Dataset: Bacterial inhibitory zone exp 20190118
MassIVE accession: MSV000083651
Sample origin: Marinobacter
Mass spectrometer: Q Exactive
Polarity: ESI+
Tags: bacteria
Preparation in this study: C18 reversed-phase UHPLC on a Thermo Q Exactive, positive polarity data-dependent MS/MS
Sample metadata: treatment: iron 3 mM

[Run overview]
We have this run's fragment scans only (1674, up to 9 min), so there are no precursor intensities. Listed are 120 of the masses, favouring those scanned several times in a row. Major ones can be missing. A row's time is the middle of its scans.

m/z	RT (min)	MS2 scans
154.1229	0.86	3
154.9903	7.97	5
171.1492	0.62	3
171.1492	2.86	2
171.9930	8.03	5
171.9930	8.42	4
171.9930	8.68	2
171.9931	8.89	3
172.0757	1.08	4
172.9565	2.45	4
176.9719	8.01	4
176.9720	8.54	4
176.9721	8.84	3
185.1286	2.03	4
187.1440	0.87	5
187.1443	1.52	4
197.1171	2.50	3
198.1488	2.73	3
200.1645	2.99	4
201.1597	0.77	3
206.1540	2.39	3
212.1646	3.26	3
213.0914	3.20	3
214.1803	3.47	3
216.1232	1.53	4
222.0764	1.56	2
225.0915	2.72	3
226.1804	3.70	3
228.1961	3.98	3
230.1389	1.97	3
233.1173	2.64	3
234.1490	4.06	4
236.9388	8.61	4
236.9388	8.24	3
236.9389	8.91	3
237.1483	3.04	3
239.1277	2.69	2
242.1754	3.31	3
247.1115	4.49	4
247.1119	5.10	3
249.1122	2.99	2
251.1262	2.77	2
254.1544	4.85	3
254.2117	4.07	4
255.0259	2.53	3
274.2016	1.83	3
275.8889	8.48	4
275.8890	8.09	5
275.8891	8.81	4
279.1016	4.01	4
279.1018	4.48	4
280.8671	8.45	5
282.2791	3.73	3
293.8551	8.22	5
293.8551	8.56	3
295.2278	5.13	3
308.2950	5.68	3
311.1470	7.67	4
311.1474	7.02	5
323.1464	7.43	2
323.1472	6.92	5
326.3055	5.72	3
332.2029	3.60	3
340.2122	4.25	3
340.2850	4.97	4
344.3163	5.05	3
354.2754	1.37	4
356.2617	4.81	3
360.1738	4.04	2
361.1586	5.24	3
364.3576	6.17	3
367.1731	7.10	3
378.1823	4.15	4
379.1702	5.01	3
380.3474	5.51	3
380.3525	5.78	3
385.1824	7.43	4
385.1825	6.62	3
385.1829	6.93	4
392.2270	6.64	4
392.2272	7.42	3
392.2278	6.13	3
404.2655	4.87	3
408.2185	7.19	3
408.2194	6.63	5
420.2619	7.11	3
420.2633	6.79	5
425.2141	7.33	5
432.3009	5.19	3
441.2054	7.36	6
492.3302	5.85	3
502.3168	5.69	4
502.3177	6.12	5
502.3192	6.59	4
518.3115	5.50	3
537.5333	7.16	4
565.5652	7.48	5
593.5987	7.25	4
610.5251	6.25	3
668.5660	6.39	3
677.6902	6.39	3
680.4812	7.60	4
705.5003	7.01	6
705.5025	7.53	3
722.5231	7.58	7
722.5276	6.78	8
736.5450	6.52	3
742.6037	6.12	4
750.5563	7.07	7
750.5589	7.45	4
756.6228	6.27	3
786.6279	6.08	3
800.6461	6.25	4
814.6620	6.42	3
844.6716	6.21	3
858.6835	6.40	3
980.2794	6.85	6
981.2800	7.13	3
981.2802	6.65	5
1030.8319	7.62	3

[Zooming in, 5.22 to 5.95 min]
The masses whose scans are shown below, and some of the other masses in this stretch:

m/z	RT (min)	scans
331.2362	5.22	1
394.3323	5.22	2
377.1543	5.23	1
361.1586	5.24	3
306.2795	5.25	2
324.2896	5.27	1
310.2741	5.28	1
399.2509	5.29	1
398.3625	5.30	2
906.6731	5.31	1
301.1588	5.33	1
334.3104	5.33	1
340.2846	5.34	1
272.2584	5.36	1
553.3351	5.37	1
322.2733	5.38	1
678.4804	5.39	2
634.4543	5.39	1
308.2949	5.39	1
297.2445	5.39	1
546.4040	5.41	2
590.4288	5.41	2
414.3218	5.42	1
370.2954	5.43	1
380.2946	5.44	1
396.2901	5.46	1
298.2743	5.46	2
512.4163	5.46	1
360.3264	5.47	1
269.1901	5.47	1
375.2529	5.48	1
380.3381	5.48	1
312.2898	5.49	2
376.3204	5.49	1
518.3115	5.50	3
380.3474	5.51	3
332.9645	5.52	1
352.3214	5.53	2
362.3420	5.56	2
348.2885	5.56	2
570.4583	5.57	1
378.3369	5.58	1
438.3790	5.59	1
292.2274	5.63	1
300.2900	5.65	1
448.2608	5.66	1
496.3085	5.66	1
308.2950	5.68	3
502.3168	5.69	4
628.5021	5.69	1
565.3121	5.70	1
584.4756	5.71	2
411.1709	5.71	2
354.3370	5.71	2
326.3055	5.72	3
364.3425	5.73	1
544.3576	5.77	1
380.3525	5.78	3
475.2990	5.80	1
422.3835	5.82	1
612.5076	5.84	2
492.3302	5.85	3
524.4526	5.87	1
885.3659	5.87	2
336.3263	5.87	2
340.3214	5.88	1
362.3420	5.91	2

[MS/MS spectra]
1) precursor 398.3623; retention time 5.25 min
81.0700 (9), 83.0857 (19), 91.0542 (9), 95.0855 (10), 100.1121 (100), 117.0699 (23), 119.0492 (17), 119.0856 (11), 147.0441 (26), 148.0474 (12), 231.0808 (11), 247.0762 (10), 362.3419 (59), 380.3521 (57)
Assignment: Ion formula probably C24H48NO3+. Confidence 0.72.
Peaks: 81.0700 C6H9+ | 83.0857 C6H11+ | 91.0542 C7H7+ | 95.0855 C7H11+ | 100.1121 C6H14N+ | 117.0699 C9H9+ | 119.0492 C8H7O+ | 119.0856 C9H11+ | 362.3419 C24H44NO+ (2 H2O lost) | 380.3521 C24H46NO2+ (H2O lost)

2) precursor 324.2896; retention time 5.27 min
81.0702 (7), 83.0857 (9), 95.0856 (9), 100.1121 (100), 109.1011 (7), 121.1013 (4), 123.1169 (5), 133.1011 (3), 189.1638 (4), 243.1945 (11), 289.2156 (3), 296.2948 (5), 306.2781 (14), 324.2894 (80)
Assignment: Composition C20H38NO2+; not identified further. Confidence 1.00.
Peaks: 81.0702 C6H9+ | 83.0857 C6H11+ | 95.0856 C7H11+ | 100.1121 C6H14N+ | 109.1011 C8H13+ | 123.1169 C9H15+ | 296.2948 C19H38NO+ (CO lost) | 306.2781 C20H36NO+ (H2O lost) | 324.2894 C20H38NO2+ (precursor)

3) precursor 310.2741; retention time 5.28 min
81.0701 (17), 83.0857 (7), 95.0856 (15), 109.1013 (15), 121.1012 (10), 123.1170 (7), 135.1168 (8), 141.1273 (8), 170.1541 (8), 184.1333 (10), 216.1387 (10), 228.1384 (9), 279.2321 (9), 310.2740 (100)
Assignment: Composition C19H36NO2+; not identified further. Confidence 0.99.
Peaks: 81.0701 C6H9+ | 83.0857 C6H11+ | 95.0856 C7H11+ | 109.1013 C8H13+ | 121.1012 C9H13+ (C10H23NO2 lost) | 123.1170 C9H15+ (C10H21NO2 lost) | 135.1168 C10H15+ (C9H21NO2 lost) | 141.1273 C9H17O+ (C10H19NO lost) | 170.1541 C10H20NO+ (C9H16O lost) | 184.1333 C10H18NO2+ (C9H18 lost) | 279.2321 C18H31O2+ (CH5N lost) | 310.2740 C19H36NO2+ (precursor)

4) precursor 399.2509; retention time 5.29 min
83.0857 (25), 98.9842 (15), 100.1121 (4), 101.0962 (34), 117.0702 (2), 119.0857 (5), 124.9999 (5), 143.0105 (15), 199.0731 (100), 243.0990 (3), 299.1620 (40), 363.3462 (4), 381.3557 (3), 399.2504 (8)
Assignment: Neutral formula C18H39O7P ([M+H]+); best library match Tri(butoxyethyl)phosphate, SMILES CCCCOCCOP(=O)(OCCOCCCC)OCCOCCCC.
Peaks: 83.0857 C6H11+ | 98.9842 H4O4P+ | 101.0962 C6H13O+ | 124.9999 C2H6O4P+ | 143.0105 C2H8O5P+ | 199.0731 C6H16O5P+ | 243.0990 C8H20O6P+ (C10H20O lost) | 299.1620 C12H28O6P+ (C6H12O lost) | 399.2504 C18H40O7P+ (precursor)

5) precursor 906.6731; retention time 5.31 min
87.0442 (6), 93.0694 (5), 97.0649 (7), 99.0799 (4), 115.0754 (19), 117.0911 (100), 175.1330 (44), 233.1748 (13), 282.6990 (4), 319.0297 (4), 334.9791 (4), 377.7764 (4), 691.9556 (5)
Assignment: [M+NH4]+ of C45H92O16, probably CC(O)COC(C)COC(C)COC(C)COC(C)COC(C)COC(C)COC(C)COC(C)COC(C)COC(C)COC(C)COC(C)COC(C)COC(C)CO. Confidence 0.76.
Peaks: 87.0442 C4H7O2+ | 93.0694 C7H9+ | 97.0649 C6H9O+ | 99.0799 C6H11O+ | 115.0754 C6H11O2+ | 117.0911 C6H13O2+ | 175.1330 C9H19O3+ | 233.1748 C12H25O4+
Candidates for C45H92O16 [M+NH4]+, with the chance of each: CC(O)COC(C)COC(C)COC(C)COC(C)COC(C)COC(C)COC(C)COC(C)COC(C)COC(C)COC(C)COC(C)COC(C)COC(C)CO 0.76 | none of these 0.24

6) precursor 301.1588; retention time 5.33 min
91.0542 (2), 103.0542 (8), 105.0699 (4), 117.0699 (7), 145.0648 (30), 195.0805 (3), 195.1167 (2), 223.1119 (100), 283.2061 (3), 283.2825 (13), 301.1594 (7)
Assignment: Ion formula probably C22H21O+. Confidence 0.84.
Peaks: 103.0542 C8H7+ (C14H14O lost) | 117.0699 C9H9+ (C13H12O lost) | 145.0648 C10H9O+ (C12H12 lost) | 223.1119 C16H15O+ (C6H6 lost) | 301.1594 C22H21O+ (precursor)

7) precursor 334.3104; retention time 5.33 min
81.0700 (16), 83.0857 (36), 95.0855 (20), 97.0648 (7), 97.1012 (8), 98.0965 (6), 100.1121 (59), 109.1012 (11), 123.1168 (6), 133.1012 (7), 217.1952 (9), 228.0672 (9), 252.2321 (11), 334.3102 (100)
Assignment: Composition C22H40NO+; not identified further. Confidence 0.91.
Peaks: 81.0700 C6H9+ | 83.0857 C6H11+ | 95.0855 C7H11+ | 97.0648 C6H9O+ | 97.1012 C7H13+ | 98.0965 C6H12N+ | 100.1121 C6H14N+ | 109.1012 C8H13+ | 123.1168 C9H15+ | 133.1012 C10H13+ | 217.1952 C16H25+ (C6H15NO lost) | 252.2321 C16H30NO+ (C6H10 lost) | 334.3102 C22H40NO+ (precursor)

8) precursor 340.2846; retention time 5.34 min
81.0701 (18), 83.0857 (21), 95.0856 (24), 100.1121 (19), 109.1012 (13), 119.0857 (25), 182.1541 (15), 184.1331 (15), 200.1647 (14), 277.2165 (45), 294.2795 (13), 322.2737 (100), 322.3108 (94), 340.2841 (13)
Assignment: Composition C20H38NO3+; not identified further. Confidence 1.00.
Peaks: 81.0701 C6H9+ | 83.0857 C6H11+ | 95.0856 C7H11+ | 100.1121 C6H14N+ | 109.1012 C8H13+ | 119.0857 C9H11+ | 182.1541 C11H20NO+ (C9H18O2 lost) | 184.1331 C10H18NO2+ (C10H20O lost) | 200.1647 C11H22NO2+ (C9H16O lost) | 277.2165 C18H29O2+ | 294.2795 C19H36NO+ (CH2O2 lost) | 322.2737 C20H36NO2+ (H2O lost) | 340.2841 C20H38NO3+ (precursor)

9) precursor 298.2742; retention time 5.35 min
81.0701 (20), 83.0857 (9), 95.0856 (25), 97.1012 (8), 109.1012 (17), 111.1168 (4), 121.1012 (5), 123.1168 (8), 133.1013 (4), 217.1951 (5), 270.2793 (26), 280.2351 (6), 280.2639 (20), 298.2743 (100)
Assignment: Composition C18H36NO2+; not identified further. Confidence 1.00.
Peaks: 81.0701 C6H9+ | 83.0857 C6H11+ | 95.0856 C7H11+ | 97.1012 C7H13+ | 109.1012 C8H13+ (C10H23NO2 lost) | 111.1168 C8H15+ (C10H21NO2 lost) | 121.1012 C9H13+ | 123.1168 C9H15+ (C9H21NO2 lost) | 133.1013 C10H13+ | 217.1951 C16H25+ | 270.2793 C17H36NO+ (CO lost) | 280.2639 C18H34NO+ (H2O lost) | 298.2743 C18H36NO2+ (precursor)

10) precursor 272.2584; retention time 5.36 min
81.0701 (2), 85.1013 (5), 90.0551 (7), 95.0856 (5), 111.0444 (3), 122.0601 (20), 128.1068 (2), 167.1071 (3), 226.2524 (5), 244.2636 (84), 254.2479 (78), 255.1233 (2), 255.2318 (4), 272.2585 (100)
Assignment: C16H34NO2+; most likely C16H33NO2 as [M+H]+. No structure assigned. Confidence 0.81.
Peaks: 85.1013 C6H13+ (C10H21NO2 lost) | 90.0551 C3H8NO2+ (C13H26 lost) | 95.0856 C7H11+ | 226.2524 C15H32N+ (CH2O2 lost) | 244.2636 C15H34NO+ (CO lost) | 254.2479 C16H32NO+ (H2O lost) | 255.2318 C16H31O2+ (NH3 lost) | 272.2585 C16H34NO2+ (precursor)

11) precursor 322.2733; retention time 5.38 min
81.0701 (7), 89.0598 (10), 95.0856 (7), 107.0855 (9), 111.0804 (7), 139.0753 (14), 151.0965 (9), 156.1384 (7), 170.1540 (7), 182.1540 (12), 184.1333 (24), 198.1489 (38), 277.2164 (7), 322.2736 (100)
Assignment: Composition C20H36NO2+; not identified further. Confidence 1.00.
Peaks: 81.0701 C6H9+ | 95.0856 C7H11+ | 107.0855 C8H11+ | 111.0804 C7H11O+ | 139.0753 C8H11O2+ (C12H25N lost) | 156.1384 C9H18NO+ (C11H18O lost) | 170.1540 C10H20NO+ (C10H16O lost) | 182.1540 C11H20NO+ (C9H16O lost) | 184.1333 C10H18NO2+ (C10H18 lost) | 198.1489 C11H20NO2+ (C9H16 lost) | 277.2164 C18H29O2+ (C2H7N lost) | 322.2736 C20H36NO2+ (precursor)

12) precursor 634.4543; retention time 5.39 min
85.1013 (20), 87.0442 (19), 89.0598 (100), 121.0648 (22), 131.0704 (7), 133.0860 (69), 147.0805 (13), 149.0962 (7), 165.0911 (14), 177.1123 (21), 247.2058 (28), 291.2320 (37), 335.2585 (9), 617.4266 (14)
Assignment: [M+NH4]+ of Nonoxynol-9 (C33H60O10); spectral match. CCCCCCCCCc1ccc(OCCOCCOCCOCCOCCOCCOCCOCCOCCO)cc1.
Peaks: 85.1013 C6H13+ | 87.0442 C4H7O2+ | 89.0598 C4H9O2+ | 121.0648 C8H9O+ | 131.0704 C6H11O3+ | 133.0860 C6H13O3+ | 147.0805 C10H11O+ | 149.0962 C10H13O+ | 165.0911 C10H13O2+ | 177.1123 C8H17O4+ | 247.2058 C17H27O+ | 291.2320 C19H31O2+ | 335.2585 C21H35O3+ | 617.4266 C33H61O10+ (NH3 lost)

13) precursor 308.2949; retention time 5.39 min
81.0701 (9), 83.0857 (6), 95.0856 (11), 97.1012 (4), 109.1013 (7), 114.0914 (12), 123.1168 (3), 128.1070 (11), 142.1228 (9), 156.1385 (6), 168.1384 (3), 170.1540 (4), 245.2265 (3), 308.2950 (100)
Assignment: C20H38NO+; most likely C20H37NO as [M+H]+. No structure assigned. Confidence 0.78.
Peaks: 81.0701 C6H9+ | 83.0857 C6H11+ | 95.0856 C7H11+ | 97.1012 C7H13+ | 109.1013 C8H13+ (C12H25NO lost) | 114.0914 C6H12NO+ (C14H26 lost) | 123.1168 C9H15+ (C11H23NO lost) | 128.1070 C7H14NO+ (C13H24 lost) | 142.1228 C8H16NO+ (C12H22 lost) | 156.1385 C9H18NO+ (C11H20 lost) | 168.1384 C10H18NO+ (C10H20 lost) | 170.1540 C10H20NO+ (C10H18 lost) | 245.2265 C18H29+ | 308.2950 C20H38NO+ (precursor)

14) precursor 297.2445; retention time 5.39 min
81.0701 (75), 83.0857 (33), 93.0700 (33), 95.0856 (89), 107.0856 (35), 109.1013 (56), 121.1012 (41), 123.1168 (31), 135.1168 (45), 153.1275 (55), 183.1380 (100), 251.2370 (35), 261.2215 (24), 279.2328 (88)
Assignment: Composition C18H33O3+; not identified further. Confidence 1.00.
Peaks: 81.0701 C6H9+ | 83.0857 C6H11+ | 93.0700 C7H9+ | 95.0856 C7H11+ | 107.0856 C8H11+ (C10H22O3 lost) | 109.1013 C8H13+ (C10H20O3 lost) | 121.1012 C9H13+ (C9H20O3 lost) | 123.1168 C9H15+ (C9H18O3 lost) | 135.1168 C10H15+ (C8H18O3 lost) | 153.1275 C10H17O+ (C8H16O2 lost) | 183.1380 C11H19O2+ (C7H14O lost) | 251.2370 C17H31O+ (CH2O2 lost) | 261.2215 C18H29O+ (2 H2O lost) | 279.2328 C18H31O2+ (H2O lost)

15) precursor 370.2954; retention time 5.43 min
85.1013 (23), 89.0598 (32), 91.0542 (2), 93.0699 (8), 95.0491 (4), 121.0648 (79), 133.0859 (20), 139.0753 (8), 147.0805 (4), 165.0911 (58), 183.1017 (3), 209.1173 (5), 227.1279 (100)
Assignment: C21H40NO4+; most likely C21H36O4 as [M+NH4]+. No structure assigned. Confidence 0.99.
Peaks: 85.1013 C6H13+ | 93.0699 C7H9+ | 121.0648 C8H9O+ | 139.0753 C8H11O2+ | 147.0805 C10H11O+ | 165.0911 C10H13O2+ | 227.1279 C12H19O4+ (C9H21N lost)
Candidates for C21H36O4 [M+NH4]+, with the chance of each: CCCCCCC(C)(C)c1ccc(OCCOCCOCCO)cc1 0.29 | none of these 0.71

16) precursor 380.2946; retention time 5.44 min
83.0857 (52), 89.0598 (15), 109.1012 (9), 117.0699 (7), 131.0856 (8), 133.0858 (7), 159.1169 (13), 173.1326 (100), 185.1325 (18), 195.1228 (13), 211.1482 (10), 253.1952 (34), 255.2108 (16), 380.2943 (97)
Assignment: Composition C26H38NO+; not identified further. Confidence 0.96.
Peaks: 83.0857 C6H11+ | 109.1012 C8H13+ | 117.0699 C9H9+ | 131.0856 C10H11+ | 159.1169 C12H15+ | 173.1326 C13H17+ | 185.1325 C14H17+ (C12H21NO lost) | 211.1482 C16H19+ (C10H19NO lost) | 253.1952 C19H25+ (C7H13NO lost) | 255.2108 C19H27+ (C7H11NO lost) | 380.2943 C26H38NO+ (precursor)

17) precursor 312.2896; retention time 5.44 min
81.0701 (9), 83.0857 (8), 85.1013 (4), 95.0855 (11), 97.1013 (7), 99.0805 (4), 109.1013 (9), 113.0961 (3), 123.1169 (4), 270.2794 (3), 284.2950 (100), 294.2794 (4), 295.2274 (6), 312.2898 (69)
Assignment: Composition C19H38NO2+; not identified further. Confidence 1.00.
Peaks: 81.0701 C6H9+ | 83.0857 C6H11+ | 85.1013 C6H13+ | 95.0855 C7H11+ | 97.1013 C7H13+ | 99.0805 C6H11O+ | 109.1013 C8H13+ | 123.1169 C9H15+ (C10H23NO2 lost) | 284.2950 C18H38NO+ (CO lost) | 312.2898 C19H38NO2+ (precursor)

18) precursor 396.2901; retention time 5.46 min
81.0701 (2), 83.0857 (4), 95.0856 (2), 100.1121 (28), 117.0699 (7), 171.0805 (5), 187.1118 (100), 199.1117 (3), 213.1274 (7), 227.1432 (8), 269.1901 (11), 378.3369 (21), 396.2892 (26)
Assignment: C26H38NO2+; most likely C26H37NO2 as [M+H]+. No structure assigned. Confidence 0.95.
Peaks: 100.1121 C6H14N+ | 117.0699 C9H9+ | 171.0805 C12H11O+ | 187.1118 C13H15O+ | 213.1274 C15H17O+ (C11H21NO lost) | 227.1432 C16H19O+ (C10H19NO lost) | 269.1901 C19H25O+ (C7H13NO lost) | 396.2892 C26H38NO2+ (precursor)
Candidates for C26H37NO2 [M+H]+, with the chance of each: CC(C)c1ccc2c(c1)C(=O)CC1C(C)(C(=O)NC3CCCCC3)CCCC21C (in silico) 0.09 | CC(C)c1ccc2c(c1)C(=O)CC1C(C)(C(=O)N3CCCCCC3)CCCC21C (in silico) 0.03 | none of these 0.88

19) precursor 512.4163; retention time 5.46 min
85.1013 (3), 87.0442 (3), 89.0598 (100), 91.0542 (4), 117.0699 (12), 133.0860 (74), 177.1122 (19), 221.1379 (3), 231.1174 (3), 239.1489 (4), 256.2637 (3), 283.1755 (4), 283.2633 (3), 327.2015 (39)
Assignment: C26H58NO8+; most likely C26H54O8 as [M+NH4]+. No structure assigned. Confidence 0.93.
Peaks: 89.0598 C4H9O2+ | 117.0699 C9H9+ | 133.0860 C6H13O3+ | 177.1122 C8H17O4+ | 239.1489 C10H23O6+ | 327.2015 C14H31O8+ (C12H27N lost)

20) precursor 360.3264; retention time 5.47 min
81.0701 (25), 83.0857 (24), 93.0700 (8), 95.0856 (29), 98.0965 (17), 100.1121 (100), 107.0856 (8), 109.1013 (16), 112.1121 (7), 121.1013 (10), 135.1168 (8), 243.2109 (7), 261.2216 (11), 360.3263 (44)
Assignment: C24H42NO+; most likely C24H41NO as [M+H]+. No structure assigned. Confidence 0.88.
Peaks: 81.0701 C6H9+ | 83.0857 C6H11+ | 93.0700 C7H9+ | 95.0856 C7H11+ | 98.0965 C6H12N+ | 100.1121 C6H14N+ | 107.0856 C8H11+ | 109.1013 C8H13+ | 112.1121 C7H14N+ | 121.1013 C9H13+ | 135.1168 C10H15+ | 243.2109 C18H27+ (C6H15NO lost) | 261.2216 C18H29O+ (C6H13N lost) | 360.3263 C24H42NO+ (precursor)

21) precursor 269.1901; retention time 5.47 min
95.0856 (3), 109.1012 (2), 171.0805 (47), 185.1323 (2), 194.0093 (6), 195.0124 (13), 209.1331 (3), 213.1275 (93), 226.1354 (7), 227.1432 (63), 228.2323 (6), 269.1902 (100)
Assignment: Composition C19H25O+; not identified further. May be an in-source fragment. Confidence 1.00.
Peaks: 171.0805 C12H11O+ (C7H14 lost) | 213.1275 C15H17O+ (C4H8 lost) | 227.1432 C16H19O+ (C3H6 lost) | 269.1902 C19H25O+ (precursor)

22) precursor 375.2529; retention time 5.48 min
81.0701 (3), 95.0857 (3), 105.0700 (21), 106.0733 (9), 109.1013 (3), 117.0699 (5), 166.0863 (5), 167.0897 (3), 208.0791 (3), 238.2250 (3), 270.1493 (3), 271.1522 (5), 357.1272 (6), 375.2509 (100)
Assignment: Composition C23H35O4+; not identified further. Confidence 0.99.
Peaks: 81.0701 C6H9+ | 95.0857 C7H11+ | 105.0700 C8H9+ | 109.1013 C8H13+ | 117.0699 C9H9+ | 375.2509 C23H35O4+ (precursor)

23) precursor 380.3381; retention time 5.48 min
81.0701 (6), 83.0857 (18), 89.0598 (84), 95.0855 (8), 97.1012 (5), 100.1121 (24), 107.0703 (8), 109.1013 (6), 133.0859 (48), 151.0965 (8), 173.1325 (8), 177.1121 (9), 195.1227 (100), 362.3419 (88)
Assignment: Composition C20H46NO5+; not identified further. Confidence 0.99.
Peaks: 81.0701 C6H9+ | 83.0857 C6H11+ | 95.0855 C7H11+ | 97.1012 C7H13+ | 107.0703 C4H11O3+ | 109.1013 C8H13+ | 151.0965 C6H15O4+ | 173.1325 C13H17+ | 195.1227 C8H19O5+ (C12H27N lost)

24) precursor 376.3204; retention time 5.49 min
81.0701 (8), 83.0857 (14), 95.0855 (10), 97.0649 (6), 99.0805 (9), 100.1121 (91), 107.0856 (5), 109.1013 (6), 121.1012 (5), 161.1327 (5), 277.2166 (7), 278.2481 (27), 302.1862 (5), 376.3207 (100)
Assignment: Ion formula probably C24H42NO2+. Confidence 0.62.
Peaks: 81.0701 C6H9+ | 83.0857 C6H11+ | 95.0855 C7H11+ | 97.0649 C6H9O+ | 99.0805 C6H11O+ | 100.1121 C6H14N+ | 107.0856 C8H11+ | 109.1013 C8H13+ | 121.1012 C9H13+ | 161.1327 C12H17+ | 277.2166 C18H29O2+ (C6H13N lost) | 278.2481 C18H32NO+ (C6H10O lost) | 376.3207 C24H42NO2+ (precursor)

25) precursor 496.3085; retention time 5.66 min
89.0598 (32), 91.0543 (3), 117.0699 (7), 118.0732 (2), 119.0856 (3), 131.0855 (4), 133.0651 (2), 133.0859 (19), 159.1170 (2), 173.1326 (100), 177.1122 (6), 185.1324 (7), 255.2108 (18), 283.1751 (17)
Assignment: Ion formula probably C30H42NO5+. Confidence 0.61.
Peaks: 117.0699 C9H9+ | 131.0855 C10H11+ | 173.1326 C13H17+ | 185.1324 C14H17+ | 255.2108 C19H27+

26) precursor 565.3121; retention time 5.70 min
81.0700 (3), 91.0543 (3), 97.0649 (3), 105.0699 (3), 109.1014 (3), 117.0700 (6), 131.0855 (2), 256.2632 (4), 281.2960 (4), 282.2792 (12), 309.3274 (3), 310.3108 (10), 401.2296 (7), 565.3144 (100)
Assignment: Fragments with one fitting formula: 131.0855 C10H11+, 117.0700 C9H9+, 109.1014 C8H13+, 105.0699 C8H9+, 91.0543 C7H7+, 81.0700 C6H9+. Candidate ion formulas, none certain: C29H45N2O9+, score 0.41. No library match.

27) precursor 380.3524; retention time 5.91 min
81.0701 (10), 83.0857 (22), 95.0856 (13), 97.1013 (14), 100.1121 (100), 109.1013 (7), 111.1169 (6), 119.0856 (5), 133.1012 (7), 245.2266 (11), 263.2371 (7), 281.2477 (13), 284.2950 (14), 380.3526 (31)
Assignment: Ion formula probably C24H46NO2+. Confidence 0.88.
Peaks: 81.0701 C6H9+ | 83.0857 C6H11+ | 95.0856 C7H11+ | 97.1013 C7H13+ | 100.1121 C6H14N+ | 109.1013 C8H13+ | 111.1169 C8H15+ | 119.0856 C9H11+ | 133.1012 C10H13+ | 263.2371 C18H31O+ (C6H15NO lost) | 281.2477 C18H33O2+ (C6H13N lost) | 284.2950 C18H38NO+ (C6H8O lost) | 380.3526 C24H46NO2+ (precursor)

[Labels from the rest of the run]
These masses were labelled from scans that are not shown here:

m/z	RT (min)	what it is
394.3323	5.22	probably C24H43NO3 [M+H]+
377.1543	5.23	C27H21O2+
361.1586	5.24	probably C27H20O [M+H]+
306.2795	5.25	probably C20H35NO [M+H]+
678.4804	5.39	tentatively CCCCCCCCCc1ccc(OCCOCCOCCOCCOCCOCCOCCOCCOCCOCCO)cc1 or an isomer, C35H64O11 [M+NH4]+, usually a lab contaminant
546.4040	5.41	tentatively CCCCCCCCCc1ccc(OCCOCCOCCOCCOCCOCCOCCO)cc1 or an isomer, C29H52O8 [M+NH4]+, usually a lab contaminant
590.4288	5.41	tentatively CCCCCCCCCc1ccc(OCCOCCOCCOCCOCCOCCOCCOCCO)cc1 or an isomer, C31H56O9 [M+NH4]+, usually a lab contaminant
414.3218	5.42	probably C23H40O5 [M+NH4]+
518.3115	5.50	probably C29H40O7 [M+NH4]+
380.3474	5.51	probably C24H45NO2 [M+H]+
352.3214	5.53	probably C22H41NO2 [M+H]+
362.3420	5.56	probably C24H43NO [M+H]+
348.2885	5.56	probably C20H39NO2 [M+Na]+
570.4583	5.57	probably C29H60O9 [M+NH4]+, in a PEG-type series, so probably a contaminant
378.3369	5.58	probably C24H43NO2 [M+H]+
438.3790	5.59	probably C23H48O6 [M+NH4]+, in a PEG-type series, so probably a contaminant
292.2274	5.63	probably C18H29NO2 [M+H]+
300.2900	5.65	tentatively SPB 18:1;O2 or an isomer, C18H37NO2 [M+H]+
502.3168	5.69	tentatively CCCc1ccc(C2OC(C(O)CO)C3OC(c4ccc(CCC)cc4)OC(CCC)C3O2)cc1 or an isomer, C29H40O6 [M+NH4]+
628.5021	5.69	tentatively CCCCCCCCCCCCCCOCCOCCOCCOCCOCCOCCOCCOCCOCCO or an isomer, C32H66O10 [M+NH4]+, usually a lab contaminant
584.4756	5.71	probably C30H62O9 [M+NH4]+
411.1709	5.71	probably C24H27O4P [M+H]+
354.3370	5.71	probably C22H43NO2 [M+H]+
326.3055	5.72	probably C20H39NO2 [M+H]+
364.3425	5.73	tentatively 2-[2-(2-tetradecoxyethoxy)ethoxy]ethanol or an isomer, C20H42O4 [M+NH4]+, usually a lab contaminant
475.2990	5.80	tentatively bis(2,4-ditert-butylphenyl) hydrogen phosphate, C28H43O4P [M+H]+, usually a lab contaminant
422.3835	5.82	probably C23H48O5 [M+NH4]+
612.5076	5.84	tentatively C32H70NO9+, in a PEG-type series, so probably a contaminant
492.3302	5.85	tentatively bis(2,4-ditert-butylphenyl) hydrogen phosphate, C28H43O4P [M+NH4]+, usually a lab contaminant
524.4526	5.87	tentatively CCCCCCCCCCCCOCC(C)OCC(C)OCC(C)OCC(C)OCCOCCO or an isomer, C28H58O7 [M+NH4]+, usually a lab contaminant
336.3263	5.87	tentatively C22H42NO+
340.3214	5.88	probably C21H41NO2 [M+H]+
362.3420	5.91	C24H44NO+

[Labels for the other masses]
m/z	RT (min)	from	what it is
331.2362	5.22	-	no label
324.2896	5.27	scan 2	C20H38NO2+
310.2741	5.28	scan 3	C19H36NO2+
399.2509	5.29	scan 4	putatively Tri(butoxyethyl)phosphate, C18H39O7P [M+H]+, usually a lab contaminant
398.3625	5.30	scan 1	tentatively C24H48NO3+
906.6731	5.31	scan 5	likely CC(O)COC(C)COC(C)COC(C)COC(C)COC(C)COC(C)COC(C)COC(C)COC(C)COC(C)COC(C)COC(C)COC(C)COC(C)CO, C45H92O16 [M+NH4]+, usually a lab contaminant
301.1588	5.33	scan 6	tentatively C22H21O+
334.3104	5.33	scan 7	C22H40NO+
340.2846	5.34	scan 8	C20H38NO3+
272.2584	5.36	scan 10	probably C16H33NO2 [M+H]+
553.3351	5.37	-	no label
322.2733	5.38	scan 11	C20H36NO2+
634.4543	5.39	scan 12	putatively Nonoxynol-9, C33H60O10 [M+NH4]+, usually a lab contaminant
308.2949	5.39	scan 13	probably C20H37NO [M+H]+
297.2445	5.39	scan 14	C18H33O3+
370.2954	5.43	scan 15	probably C21H36O4 [M+NH4]+
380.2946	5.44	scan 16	C26H38NO+
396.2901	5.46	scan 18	probably C26H37NO2 [M+H]+
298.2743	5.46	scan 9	C18H36NO2+
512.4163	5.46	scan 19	probably C26H54O8 [M+NH4]+
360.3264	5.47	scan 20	probably C24H41NO [M+H]+
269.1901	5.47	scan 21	C19H25O+
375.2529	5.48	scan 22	C23H35O4+
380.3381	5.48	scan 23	C20H46NO5+
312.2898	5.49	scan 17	C19H38NO2+
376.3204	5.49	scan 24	tentatively C24H42NO2+
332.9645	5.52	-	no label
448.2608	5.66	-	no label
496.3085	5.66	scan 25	tentatively C30H42NO5+
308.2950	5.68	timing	probably [M+H-H2O]+ of the molecule that gives 326.3055 (C20H39NO2)
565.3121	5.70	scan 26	no label
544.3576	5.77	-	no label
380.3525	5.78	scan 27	tentatively C24H46NO2+
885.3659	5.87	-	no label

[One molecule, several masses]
- At 5.72 min, 2 masses probably come from one molecule, C20H39NO2: 326.3055 [M+H]+ and 308.2950 [M+H-H2O]+.